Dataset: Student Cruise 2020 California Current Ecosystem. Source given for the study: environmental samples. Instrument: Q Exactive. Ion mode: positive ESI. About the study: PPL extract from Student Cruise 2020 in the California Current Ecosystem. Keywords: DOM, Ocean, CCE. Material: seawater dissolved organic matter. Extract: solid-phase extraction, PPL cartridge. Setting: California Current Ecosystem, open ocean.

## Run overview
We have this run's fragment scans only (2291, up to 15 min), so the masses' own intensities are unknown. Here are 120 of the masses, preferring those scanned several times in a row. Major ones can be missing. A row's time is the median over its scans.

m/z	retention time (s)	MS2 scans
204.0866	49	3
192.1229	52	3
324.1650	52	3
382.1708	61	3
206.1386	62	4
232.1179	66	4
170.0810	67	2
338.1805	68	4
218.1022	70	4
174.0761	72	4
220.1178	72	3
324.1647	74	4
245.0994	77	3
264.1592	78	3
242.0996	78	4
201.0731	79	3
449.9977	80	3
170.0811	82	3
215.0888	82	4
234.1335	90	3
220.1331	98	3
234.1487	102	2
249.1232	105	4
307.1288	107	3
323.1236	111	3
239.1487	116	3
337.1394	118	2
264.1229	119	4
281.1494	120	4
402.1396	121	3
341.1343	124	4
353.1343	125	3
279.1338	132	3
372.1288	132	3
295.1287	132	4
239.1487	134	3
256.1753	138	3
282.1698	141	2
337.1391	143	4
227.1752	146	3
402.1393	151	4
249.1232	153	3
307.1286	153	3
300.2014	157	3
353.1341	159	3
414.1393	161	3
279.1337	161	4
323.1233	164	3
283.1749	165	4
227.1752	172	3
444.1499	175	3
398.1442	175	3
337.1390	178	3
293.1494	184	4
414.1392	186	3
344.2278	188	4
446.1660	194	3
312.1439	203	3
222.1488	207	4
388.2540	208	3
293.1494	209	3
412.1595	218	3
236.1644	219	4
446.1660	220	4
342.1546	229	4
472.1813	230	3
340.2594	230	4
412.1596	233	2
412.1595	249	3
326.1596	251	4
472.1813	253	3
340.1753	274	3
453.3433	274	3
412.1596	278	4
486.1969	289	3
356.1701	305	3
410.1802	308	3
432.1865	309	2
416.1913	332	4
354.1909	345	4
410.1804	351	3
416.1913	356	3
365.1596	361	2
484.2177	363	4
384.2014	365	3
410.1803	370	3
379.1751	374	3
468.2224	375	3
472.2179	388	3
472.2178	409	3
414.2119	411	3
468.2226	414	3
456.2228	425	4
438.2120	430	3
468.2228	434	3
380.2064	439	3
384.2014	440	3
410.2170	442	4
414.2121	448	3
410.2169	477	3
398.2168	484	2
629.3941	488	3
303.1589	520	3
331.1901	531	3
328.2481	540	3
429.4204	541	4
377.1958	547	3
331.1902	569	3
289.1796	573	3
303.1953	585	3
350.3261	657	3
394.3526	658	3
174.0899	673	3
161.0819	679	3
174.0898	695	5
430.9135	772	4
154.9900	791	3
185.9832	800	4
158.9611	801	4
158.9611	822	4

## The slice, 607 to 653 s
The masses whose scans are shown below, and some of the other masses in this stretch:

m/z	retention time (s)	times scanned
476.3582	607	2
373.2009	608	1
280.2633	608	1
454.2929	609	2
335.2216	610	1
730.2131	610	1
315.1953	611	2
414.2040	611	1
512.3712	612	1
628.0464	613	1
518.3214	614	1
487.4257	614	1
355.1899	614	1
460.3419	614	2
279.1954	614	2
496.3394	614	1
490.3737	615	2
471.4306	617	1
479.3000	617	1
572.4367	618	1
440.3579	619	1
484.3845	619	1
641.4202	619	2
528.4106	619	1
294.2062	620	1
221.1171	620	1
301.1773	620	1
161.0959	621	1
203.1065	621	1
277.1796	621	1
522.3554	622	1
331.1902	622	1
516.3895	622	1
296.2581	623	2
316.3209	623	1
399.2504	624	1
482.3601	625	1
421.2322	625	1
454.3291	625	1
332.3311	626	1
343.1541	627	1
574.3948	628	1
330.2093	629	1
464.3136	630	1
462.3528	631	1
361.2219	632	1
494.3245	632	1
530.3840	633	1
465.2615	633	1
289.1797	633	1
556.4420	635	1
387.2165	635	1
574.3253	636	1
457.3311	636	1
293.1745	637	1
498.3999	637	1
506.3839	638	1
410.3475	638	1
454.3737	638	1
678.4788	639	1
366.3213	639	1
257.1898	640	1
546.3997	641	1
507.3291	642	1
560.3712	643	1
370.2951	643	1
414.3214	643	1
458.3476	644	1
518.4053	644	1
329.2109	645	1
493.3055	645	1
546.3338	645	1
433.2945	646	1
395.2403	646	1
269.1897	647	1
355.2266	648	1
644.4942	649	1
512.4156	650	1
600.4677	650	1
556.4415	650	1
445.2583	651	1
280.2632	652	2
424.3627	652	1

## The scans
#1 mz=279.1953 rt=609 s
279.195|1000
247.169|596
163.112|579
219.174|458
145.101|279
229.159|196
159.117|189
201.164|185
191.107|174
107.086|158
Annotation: Composition C17H27O3+; not identified further.
Annotated peaks: 279.195 = C17H27O3+ precursor; 247.169 = C16H23O2+; 229.159 = C16H21O+; 219.174 = C15H23O+; 201.164 = C15H21+; 191.107 = C12H15O2+; 163.112 = C11H15O+; 159.117 = C12H15+; 145.101 = C11H13+; 107.086 = C8H11+

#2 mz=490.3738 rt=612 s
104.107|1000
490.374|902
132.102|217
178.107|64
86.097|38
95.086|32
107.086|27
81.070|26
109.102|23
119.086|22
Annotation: [M+H]+ of C26H51NO7; probably LDGCC 16:0, CCCCCCCCCCCCCCCC(=O)OCC(O)COC(OCC[N+](C)(C)C)C(=O)[O-] or a near isomer.
Annotated peaks: 490.374 = C26H52NO7+ precursor; 178.107 = C7H16NO4+; 132.102 = C6H14NO2+; 104.107 = C5H14NO+

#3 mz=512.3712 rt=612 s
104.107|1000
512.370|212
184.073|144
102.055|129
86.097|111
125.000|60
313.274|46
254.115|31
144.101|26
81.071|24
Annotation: Ion C25H55NO7P+, likely [M+H]+ of C25H54NO7P; structure open. Class: Glycerophospholipids.
Annotated peaks: 512.370 = C25H55NO7P+ precursor; 184.073 = C5H15NO4P+; 125.000 = C2H6O4P+; 104.107 = C5H14NO+; 102.055 = C4H8NO2+; 86.097 = C5H12N+
Chance of each structure for C25H54NO7P [M+H]+: 1-O-(2-methoxyhexadecyl)-glycerol-3-phosphocholine, CCCCCCCCCCCCCCC(COCC(O)COP(=O)([O-])OCC[N+](C)(C)C)OC (24%); other (76%)

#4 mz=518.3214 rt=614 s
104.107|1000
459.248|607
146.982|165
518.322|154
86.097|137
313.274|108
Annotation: Lipid LPC 16:0 (C24H50NO7P, [M+Na]+), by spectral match. Branching and the place of the chain on the backbone are not determined.
Annotated peaks: 518.322 = C24H50NNaO7P+ precursor; 146.982 = C2H5NaO4P+; 104.107 = C5H14NO+; 86.097 = C5H12N+

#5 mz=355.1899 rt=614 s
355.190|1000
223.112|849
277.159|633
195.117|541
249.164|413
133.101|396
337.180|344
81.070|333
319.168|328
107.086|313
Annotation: Composition C22H27O4+; not identified further.
Annotated peaks: 355.190 = C22H27O4+ precursor; 337.180 = C22H25O3+; 277.159 = C20H21O+; 249.164 = C19H21+; 223.112 = C16H15O+; 195.117 = C15H15+; 133.101 = C10H13+; 107.086 = C8H11+; 81.070 = C6H9+

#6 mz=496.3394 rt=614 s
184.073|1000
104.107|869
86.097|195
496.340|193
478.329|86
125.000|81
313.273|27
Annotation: Appears at about the same time as scan 4, and together they fit one molecule, C24H50NO7P, as [M+Na]+ there and [M+H]+ here. LPC 16:0, C24H50NO7P, [M+H]+; lysophosphatidylcholine by its class-specific fragments.
Annotated peaks: 496.340 = C24H51NO7P+ precursor; 478.329 = C24H49NO6P+; 184.073 = C5H15NO4P+; 125.000 = C2H6O4P+; 104.107 = C5H14NO+; 86.097 = C5H12N+

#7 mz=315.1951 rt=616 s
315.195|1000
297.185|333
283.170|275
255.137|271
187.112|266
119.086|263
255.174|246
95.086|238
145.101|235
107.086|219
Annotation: Composition C20H27O3+; not identified further.
Annotated peaks: 315.195 = C20H27O3+ precursor; 297.185 = C20H25O2+; 283.170 = C19H23O2+; 187.112 = C13H15O+; 145.101 = C11H13+; 119.086 = C9H11+; 107.086 = C8H11+; 95.086 = C7H11+

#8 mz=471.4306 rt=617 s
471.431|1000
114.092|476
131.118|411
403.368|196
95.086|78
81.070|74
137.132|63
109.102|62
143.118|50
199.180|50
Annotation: Ion C31H55N2O+, likely [M+H]+ of C31H54N2O; structure open. Class: Prenol lipids.
Annotated peaks: 471.431 = C31H55N2O+ precursor; 403.368 = C26H47N2O+; 199.180 = C11H23N2O+; 143.118 = C7H15N2O+; 137.132 = C10H17+; 131.118 = C6H15N2O+; 114.092 = C6H12NO+; 109.102 = C8H13+; 95.086 = C7H11+; 81.070 = C6H9+
Chance of each structure for C31H54N2O [M+H]+: CC(=O)NCCCCN(CC=C(C)C)CC=C(C)CCC=C(C)CCC=C(C)CCC=C(C)C (in silico) (10%); other (90%)

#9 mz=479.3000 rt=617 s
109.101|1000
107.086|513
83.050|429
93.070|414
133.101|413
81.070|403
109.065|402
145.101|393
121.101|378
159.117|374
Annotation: Composition C27H43O7+; not identified further.
Annotated peaks: 159.117 = C12H15+; 145.101 = C11H13+; 133.101 = C10H13+; 121.101 = C9H13+; 109.101 = C8H13+; 109.065 = C7H9O+; 107.086 = C8H11+; 93.070 = C7H9+; 83.050 = C5H7O+; 81.070 = C6H9+

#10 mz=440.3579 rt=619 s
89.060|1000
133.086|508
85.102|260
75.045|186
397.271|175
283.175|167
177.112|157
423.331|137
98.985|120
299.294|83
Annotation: Ion C22H50NO7+, likely [M+NH4]+ of C22H46O7; structure open. Class: Organooxygen compounds.
Annotated peaks: 283.175 = C12H27O7+; 177.112 = C8H17O4+; 133.086 = C6H13O3+; 89.060 = C4H9O2+; 85.102 = C6H13+; 75.045 = C3H7O2+
Chance of each structure for C22H46O7 [M+NH4]+: CCCCCCCCCCOCCOCCOCCOCCOCCOCCO (45%); CC(C)CCCCCCCOCCOCCOCCOCCOCCOCCO (6%); other (49%)

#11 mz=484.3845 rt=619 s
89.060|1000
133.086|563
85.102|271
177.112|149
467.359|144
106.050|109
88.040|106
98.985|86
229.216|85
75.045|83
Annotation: Ion C24H54NO8+, likely [M+NH4]+ of C24H50O8; structure open. Class: Organooxygen compounds.
Annotated peaks: 467.359 = C24H51O8+; 229.216 = C14H29O2+; 177.112 = C8H17O4+; 133.086 = C6H13O3+; 89.060 = C4H9O2+; 85.102 = C6H13+; 75.045 = C3H7O2+
Chance of each structure for C24H50O8 [M+NH4]+: CCCCCCCCCCOCCOCCOCCOCCOCCOCCOCCO (50%); other (50%)

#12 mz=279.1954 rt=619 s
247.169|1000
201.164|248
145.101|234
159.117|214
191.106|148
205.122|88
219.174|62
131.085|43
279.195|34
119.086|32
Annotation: Composition C17H27O3+; not identified further.

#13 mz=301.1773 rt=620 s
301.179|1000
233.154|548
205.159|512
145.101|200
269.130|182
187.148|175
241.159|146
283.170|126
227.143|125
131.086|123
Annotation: Ion C17H26NaO3+, likely [M+Na]+ of C17H26O3; structure open.
Annotated peaks: 301.179 = C17H26NaO3+ precursor; 241.159 = C17H21O+; 233.154 = C15H21O2+; 227.143 = C16H19O+; 205.159 = C14H21O+; 187.148 = C14H19+; 145.101 = C11H13+; 131.086 = C10H11+

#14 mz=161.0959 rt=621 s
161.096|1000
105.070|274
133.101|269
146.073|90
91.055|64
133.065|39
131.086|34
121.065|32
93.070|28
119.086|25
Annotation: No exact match. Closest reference: 4-Phenyl-3-buten-2-one, CC(=O)C=Cc1ccccc1 ([M+H]+ 147.0804), shifted by +14.0157 (+CH2). Likely C11H12O, observed as [M+H]+. Reads as one more CH2 (methylated form or homolog). Treat the relationship as a lead only.
Annotated peaks: 161.096 = C11H13O+ precursor; 146.073 = C10H10O+•; 133.101 = C10H13+; 131.086 = C10H11+; 121.065 = C8H9O+; 119.086 = C9H11+; 105.070 = C8H9+; 93.070 = C7H9+; 91.055 = C7H7+

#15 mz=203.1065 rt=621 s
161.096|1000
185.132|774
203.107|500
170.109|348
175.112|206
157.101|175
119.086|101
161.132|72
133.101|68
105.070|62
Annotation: Composition C13H15O2+; not identified further.
Annotated peaks: 203.107 = C13H15O2+ precursor; 175.112 = C12H15O+; 161.096 = C11H13O+; 157.101 = C12H13+; 133.101 = C10H13+; 119.086 = C9H11+; 105.070 = C8H9+

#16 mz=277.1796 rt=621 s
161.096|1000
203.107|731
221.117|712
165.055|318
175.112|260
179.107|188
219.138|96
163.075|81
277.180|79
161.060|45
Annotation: Composition C17H25O3+; not identified further.
Annotated peaks: 277.180 = C17H25O3+ precursor; 221.117 = C13H17O3+; 219.138 = C14H19O2+; 203.107 = C13H15O2+; 179.107 = C11H15O2+; 175.112 = C12H15O+; 165.055 = C9H9O3+; 163.075 = C10H11O2+; 161.096 = C11H13O+; 161.060 = C10H9O2+
Chance of each structure for C17H24O3 [M+H]+: CC(C)(C)C1=CC(=CC(=O)CO)C=C(C(C)(C)C)C1=O (10%); other (90%)

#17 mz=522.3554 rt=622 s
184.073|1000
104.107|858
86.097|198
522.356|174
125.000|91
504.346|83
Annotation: [M+H]+ of LPC 18:1, C26H52NO7P (rule-based lipid annotation). Double-bond position and branching are not determined.
Annotated peaks: 522.356 = C26H53NO7P+ precursor; 504.346 = C26H51NO6P+; 184.073 = C5H15NO4P+; 125.000 = C2H6O4P+; 104.107 = C5H14NO+; 86.097 = C5H12N+

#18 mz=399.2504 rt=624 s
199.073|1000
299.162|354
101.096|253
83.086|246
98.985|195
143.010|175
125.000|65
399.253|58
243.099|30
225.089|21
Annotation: Putatively Tri(butoxyethyl)phosphate (C18H39O7P, [M+H]+): CCCCOCCOP(=O)(OCCOCCCC)OCCOCCCC. Class: Organic acids and derivatives > Organic phosphoric acids and derivatives.
Annotated peaks: 399.253 = C18H40O7P+ precursor; 225.089 = C8H18O5P+; 199.073 = C6H16O5P+; 143.010 = C2H8O5P+; 125.000 = C2H6O4P+; 101.096 = C6H13O+ from *CCOCCCC; 98.985 = H4O4P+; 83.086 = C6H11+

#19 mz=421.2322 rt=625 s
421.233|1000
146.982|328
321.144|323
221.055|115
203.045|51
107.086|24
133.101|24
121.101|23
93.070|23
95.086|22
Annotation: Appears at about the same time as scan 18, and together they fit one molecule, C18H39O7P, as [M+H]+ there and [M+Na]+ here. The ion is then C18H39NaO7P+.
Annotated peaks: 421.233 = C18H39NaO7P+ precursor; 321.144 = C12H27NaO6P+; 221.055 = C6H15NaO5P+; 203.045 = C6H13NaO4P+; 146.982 = C2H5NaO4P+; 133.101 = C10H13+; 121.101 = C9H13+; 107.086 = C8H11+; 95.086 = C7H11+; 93.070 = C7H9+
Chance of each structure for C18H39O7P [M+Na]+: Tri(butoxyethyl)phosphate, CCCCOCCOP(=O)(OCCOCCCC)OCCOCCCC (16%); other (84%)

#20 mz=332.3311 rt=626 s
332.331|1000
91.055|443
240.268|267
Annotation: Benzyl-dimethyl-tetradecylammonium, CCCCCCCCCCCCCC[N+](C)(C)Cc1ccccc1 or a close isomer (C23H42N, [M]+). Class: Benzene and substituted derivatives.
Annotated peaks: 332.331 = C23H42N+ precursor; 240.268 = C16H34N+; 91.055 = C7H7+

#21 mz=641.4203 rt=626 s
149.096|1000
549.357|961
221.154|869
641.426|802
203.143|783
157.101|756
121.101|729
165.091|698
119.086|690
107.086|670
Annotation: Ranked ion formulas (unconfirmed): C42H57O5+, score 0.71. If right, neutral C42H56O5, [M+H]+. Under C42H57O5+: assigned ions: 549.357 C35H49O5+, 221.154 C14H21O2+, 203.143 C14H19O+, 165.091 C10H13O2+, 157.101 C12H13+, 149.096 C10H13O+, 121.101 C9H13+, 119.086 C9H11+, 107.086 C8H11+.

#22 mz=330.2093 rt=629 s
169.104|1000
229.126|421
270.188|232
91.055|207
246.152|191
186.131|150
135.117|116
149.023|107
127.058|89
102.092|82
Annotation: Ion C17H32NO3S+, likely [M+H]+ of C17H31NO3S; structure open.
Annotated peaks: 246.152 = C12H24NO2S+; 229.126 = C12H21O2S+; 186.131 = C10H20NS+; 169.104 = C10H17S+; 135.117 = C10H15+; 127.058 = C7H11S+; 102.092 = C5H12NO+; 91.055 = C7H7+

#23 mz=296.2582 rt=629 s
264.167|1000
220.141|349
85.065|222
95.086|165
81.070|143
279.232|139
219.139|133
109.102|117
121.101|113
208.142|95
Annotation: Ion C18H34NO2+, likely [M+NH4]+ of C18H30O2; structure open. Some main peaks are unassigned, so the spectrum may be mixed.

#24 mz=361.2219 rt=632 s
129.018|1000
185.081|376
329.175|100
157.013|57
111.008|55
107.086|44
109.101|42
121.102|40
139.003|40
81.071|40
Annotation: Tributyl citrate, CCCCOC(=O)CC(O)(CC(=O)OCCCC)C(=O)OCCCC or a close isomer (C18H32O7, [M+H]+). Class: Carboxylic acids and derivatives.
Annotated peaks: 185.081 = C9H13O4+; 157.013 = C6H5O5+; 129.018 = C5H5O4+; 121.102 = C9H13+; 111.008 = C5H3O3+; 109.101 = C8H13+; 107.086 = C8H11+
Chance of each structure for C18H32O7 [M+H]+: Tributyl citrate, CCCCOC(=O)CC(O)(CC(=O)OCCCC)C(=O)OCCCC (28%); tris(2-methylpropyl) 2-hydroxypropane-1,2,3-tricarboxylate, CC(C)COC(=O)CC(O)(CC(=O)OCC(C)C)C(=O)OCC(C)C (4%); other (68%)

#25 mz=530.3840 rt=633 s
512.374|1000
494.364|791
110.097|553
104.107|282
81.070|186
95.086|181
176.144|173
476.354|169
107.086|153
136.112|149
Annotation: Composition C32H52NO5+; not identified further.
Annotated peaks: 512.374 = C32H50NO4+; 494.364 = C32H48NO3+; 476.354 = C32H46NO2+; 176.144 = C12H18N+; 136.112 = C9H14N+; 110.097 = C7H12N+; 107.086 = C8H11+; 104.107 = C5H14NO+; 95.086 = C7H11+; 81.070 = C6H9+

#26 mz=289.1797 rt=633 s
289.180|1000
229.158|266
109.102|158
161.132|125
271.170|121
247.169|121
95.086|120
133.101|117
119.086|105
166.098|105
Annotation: Ion C18H25O3+, likely [M+H]+ of C18H24O3; structure open.
Annotated peaks: 289.180 = C18H25O3+ precursor; 271.170 = C18H23O2+; 161.132 = C12H17+; 133.101 = C10H13+; 119.086 = C9H11+; 109.102 = C8H13+; 95.086 = C7H11+

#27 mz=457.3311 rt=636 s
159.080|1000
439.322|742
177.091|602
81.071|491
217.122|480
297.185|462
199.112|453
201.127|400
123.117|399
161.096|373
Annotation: Composition C29H45O4+; not identified further.
Annotated peaks: 439.322 = C29H43O3+; 297.185 = C20H25O2+; 217.122 = C14H17O2+; 201.127 = C14H17O+; 199.112 = C14H15O+; 177.091 = C11H13O2+; 161.096 = C11H13O+; 159.080 = C11H11O+; 123.117 = C9H15+; 81.071 = C6H9+

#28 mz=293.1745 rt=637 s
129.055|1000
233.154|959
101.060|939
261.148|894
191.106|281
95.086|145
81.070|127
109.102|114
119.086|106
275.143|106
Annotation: Ion C17H25O4+, likely [M+H]+ of C17H24O4; structure open.
Annotated peaks: 261.148 = C16H21O3+; 233.154 = C15H21O2+; 191.106 = C12H15O2+; 129.055 = C6H9O3+; 119.086 = C9H11+; 109.102 = C8H13+; 101.060 = C5H9O2+; 95.086 = C7H11+; 81.070 = C6H9+
Chance of each structure for C17H24O4 [M+H]+: COC(=O)CCCC(=O)c1cc(C(C)C)c(OC)cc1C (11%); methyl 5-(4-ethoxy-2,3,6-trimethylphenyl)-5-oxopentanoate, CCOc1cc(C)c(C(=O)CCCC(=O)OC)c(C)c1C (6%); other (83%)

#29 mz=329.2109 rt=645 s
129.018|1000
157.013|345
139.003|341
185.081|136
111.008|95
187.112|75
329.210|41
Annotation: Tentative composition C21H29O3+. This spectrum alone may not be enough to confirm it. Some main peaks are unassigned, so the spectrum may be mixed.

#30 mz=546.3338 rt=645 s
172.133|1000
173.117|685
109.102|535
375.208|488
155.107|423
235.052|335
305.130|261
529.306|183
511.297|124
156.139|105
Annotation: Mass differences fit H2O + NH3 to 511.297. Low-mass fragments fit 156.139 C9H18NO+, 109.102 C8H13+.

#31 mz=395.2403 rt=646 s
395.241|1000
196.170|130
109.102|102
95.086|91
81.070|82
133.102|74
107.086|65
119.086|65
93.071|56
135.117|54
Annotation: Ion C20H36NaO6+, likely [M+Na]+ of C20H36O6; structure open.
Annotated peaks: 395.241 = C20H36NaO6+ precursor; 135.117 = C10H15+; 133.102 = C10H13+; 119.086 = C9H11+; 109.102 = C8H13+; 107.086 = C8H11+; 95.086 = C7H11+; 93.071 = C7H9+; 81.070 = C6H9+

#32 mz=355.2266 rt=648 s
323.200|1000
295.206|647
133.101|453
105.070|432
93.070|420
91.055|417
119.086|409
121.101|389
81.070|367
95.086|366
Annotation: Composition C23H31O3+; not identified further.
Annotated peaks: 295.206 = C21H27O+; 133.101 = C10H13+; 121.101 = C9H13+; 119.086 = C9H11+; 105.070 = C8H9+; 95.086 = C7H11+; 93.070 = C7H9+; 91.055 = C7H7+; 81.070 = C6H9+

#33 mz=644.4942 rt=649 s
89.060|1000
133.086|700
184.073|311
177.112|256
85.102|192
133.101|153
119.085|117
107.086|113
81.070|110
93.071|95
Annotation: Low-mass fragments fit 133.101 C10H13+, 133.086 C6H13O3+, 119.085 C9H11+, 107.086 C8H11+, 93.071 C7H9+, 89.060 C4H9O2+, 85.102 C6H13+, 81.070 C6H9+.

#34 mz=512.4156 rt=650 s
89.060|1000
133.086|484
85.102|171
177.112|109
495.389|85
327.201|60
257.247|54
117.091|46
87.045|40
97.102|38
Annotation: [M+NH4]+ of C26H54O8; probably Dodecylheptaglycol, CCCCCCCCCCCCOCCOCCOCCOCCOCCOCCOCCO or a near isomer. Class: Organooxygen compounds.
Annotated peaks: 257.247 = C16H33O2+; 177.112 = C8H17O4+; 133.086 = C6H13O3+; 117.091 = C6H13O2+; 89.060 = C4H9O2+; 85.102 = C6H13+

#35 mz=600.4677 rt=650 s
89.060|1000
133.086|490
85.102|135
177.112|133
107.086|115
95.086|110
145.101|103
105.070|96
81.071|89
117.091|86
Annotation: [M+NH4]+ of C30H62O10; probably Polidocanol, CCCCCCCCCCCCOCCOCCOCCOCCOCCOCCOCCOCCOCCO or a near isomer. This scan alone may not settle the call.
Annotated peaks: 177.112 = C8H17O4+; 145.101 = C11H13+; 133.086 = C6H13O3+; 117.091 = C6H13O2+; 107.086 = C8H11+; 105.070 = C8H9+; 95.086 = C7H11+; 89.060 = C4H9O2+; 85.102 = C6H13+; 81.071 = C6H9+
Chance of each structure for C30H62O10 [M+NH4]+: Polidocanol, CCCCCCCCCCCCOCCOCCOCCOCCOCCOCCOCCOCCOCCO (25%); other (75%)

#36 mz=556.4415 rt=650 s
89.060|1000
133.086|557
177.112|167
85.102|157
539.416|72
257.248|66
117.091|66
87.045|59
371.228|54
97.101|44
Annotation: [M+NH4]+ of C28H58O9; a weak lead is Octaethylene glycol monododecyl ether, CCCCCCCCCCCCOCCOCCOCCOCCOCCOCCOCCOCCO or something close to it. Class: Organooxygen compounds.
Annotated peaks: 539.416 = C28H59O9+; 371.228 = C16H35O9+; 257.248 = C16H33O2+; 177.112 = C8H17O4+; 133.086 = C6H13O3+; 117.091 = C6H13O2+; 97.101 = C7H13+; 89.060 = C4H9O2+; 87.045 = C4H7O2+; 85.102 = C6H13+

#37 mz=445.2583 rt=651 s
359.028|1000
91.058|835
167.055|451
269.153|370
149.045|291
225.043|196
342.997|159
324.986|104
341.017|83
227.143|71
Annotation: Likely siloxane background ion.

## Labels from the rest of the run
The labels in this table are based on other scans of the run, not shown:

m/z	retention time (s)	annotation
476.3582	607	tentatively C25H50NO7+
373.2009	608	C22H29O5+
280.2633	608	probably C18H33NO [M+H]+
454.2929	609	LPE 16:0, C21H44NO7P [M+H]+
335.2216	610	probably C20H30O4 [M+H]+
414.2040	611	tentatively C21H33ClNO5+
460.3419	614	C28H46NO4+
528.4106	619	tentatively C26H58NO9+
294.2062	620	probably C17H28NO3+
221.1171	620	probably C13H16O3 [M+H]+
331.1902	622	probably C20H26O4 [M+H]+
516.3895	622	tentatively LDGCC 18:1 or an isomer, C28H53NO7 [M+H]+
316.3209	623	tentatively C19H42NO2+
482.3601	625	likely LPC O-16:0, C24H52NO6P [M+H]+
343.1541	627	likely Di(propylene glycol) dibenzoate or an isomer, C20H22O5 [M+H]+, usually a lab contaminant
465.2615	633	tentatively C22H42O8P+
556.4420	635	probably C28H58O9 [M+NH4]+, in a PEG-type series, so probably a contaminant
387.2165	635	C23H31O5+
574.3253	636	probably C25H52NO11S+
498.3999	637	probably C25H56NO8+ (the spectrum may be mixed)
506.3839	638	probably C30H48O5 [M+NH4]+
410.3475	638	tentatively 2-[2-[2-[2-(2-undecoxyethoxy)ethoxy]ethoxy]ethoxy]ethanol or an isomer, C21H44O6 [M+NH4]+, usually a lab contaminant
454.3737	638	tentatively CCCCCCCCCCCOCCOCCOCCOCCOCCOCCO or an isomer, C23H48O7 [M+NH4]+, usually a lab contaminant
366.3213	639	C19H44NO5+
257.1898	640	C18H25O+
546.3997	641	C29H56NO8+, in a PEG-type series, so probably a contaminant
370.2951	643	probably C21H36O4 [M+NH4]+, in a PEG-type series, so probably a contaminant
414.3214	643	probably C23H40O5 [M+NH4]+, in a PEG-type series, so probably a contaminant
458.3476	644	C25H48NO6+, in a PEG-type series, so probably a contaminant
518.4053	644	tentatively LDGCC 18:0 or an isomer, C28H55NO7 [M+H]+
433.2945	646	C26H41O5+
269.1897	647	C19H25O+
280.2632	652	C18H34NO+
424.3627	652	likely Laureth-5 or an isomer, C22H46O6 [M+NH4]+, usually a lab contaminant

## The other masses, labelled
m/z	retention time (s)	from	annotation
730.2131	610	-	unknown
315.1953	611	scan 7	C20H27O3+
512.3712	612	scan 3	probably C25H54NO7P [M+H]+
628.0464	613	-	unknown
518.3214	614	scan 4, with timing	probably [M+Na]+ of the molecule that gives 496.3394 (LPC 16:0)
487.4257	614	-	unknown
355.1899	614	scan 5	C22H27O4+
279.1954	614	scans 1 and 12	C17H27O3+
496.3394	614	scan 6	LPC 16:0, C24H50NO7P [M+H]+
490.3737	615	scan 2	likely LDGCC 16:0 or an isomer, C26H51NO7 [M+H]+
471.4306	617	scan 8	probably C31H54N2O [M+H]+
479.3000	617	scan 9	C27H43O7+
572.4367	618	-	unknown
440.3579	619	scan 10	probably C22H46O7 [M+NH4]+
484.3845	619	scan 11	probably C24H50O8 [M+NH4]+
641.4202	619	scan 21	unknown
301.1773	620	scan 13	probably C17H26O3 [M+Na]+
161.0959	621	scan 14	probably C11H12O [M+H]+
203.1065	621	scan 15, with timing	probably [M+H-H2O]+ of the molecule that gives 221.1171 (C13H16O3)
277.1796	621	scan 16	C17H25O3+
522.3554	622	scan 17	LPC 18:1, C26H52NO7P [M+H]+
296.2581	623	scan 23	probably C18H30O2 [M+NH4]+ (the spectrum may be mixed)
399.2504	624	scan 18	putatively Tri(butoxyethyl)phosphate, C18H39O7P [M+H]+, usually a lab contaminant
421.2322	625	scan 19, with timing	probably [M+Na]+ of the molecule that gives 399.2504 (putatively Tri(butoxyethyl)phosphate), usually a lab contaminant
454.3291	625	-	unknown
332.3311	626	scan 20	Benzyl-dimethyl-tetradecylammonium or an isomer, C23H42N [M]+, usually a lab contaminant
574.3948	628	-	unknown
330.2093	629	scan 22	probably C17H31NO3S [M+H]+
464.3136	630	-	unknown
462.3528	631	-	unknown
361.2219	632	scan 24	Tributyl citrate or an isomer, C18H32O7 [M+H]+, usually a lab contaminant
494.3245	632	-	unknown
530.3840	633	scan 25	C32H52NO5+
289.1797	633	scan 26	probably C18H24O3 [M+H]+
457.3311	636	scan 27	C29H45O4+
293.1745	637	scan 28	probably C17H24O4 [M+H]+
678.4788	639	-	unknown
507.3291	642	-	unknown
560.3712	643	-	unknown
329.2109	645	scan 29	tentatively C21H29O3+ (the spectrum may be mixed)
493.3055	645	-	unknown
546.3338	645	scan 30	unknown
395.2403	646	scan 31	probably C20H36O6 [M+Na]+
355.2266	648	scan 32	C23H31O3+
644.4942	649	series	likely a PEG-type polymer or detergent, in a series with steps of C2H4O
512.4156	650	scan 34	likely Dodecylheptaglycol or an isomer, C26H54O8 [M+NH4]+, usually a lab contaminant
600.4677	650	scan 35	likely Polidocanol or an isomer, C30H62O10 [M+NH4]+, usually a lab contaminant
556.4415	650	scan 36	tentatively Octaethylene glycol monododecyl ether or an isomer, C28H58O9 [M+NH4]+, usually a lab contaminant
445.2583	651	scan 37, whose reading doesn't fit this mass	unknown

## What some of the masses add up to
- At 614 s, 2 masses probably come from one molecule, LPC 16:0 (C24H50NO7P): 496.3394 [M+H]+ and 518.3214 [M+Na]+.
- At 620 s, 2 masses probably come from one molecule, C13H16O3: 221.1171 [M+H]+ and 203.1065 [M+H-H2O]+.
- At 624 s, 2 masses probably come from one molecule, putatively Tri(butoxyethyl)phosphate (C18H39O7P), usually a lab contaminant: 399.2504 [M+H]+ and 421.2322 [M+Na]+.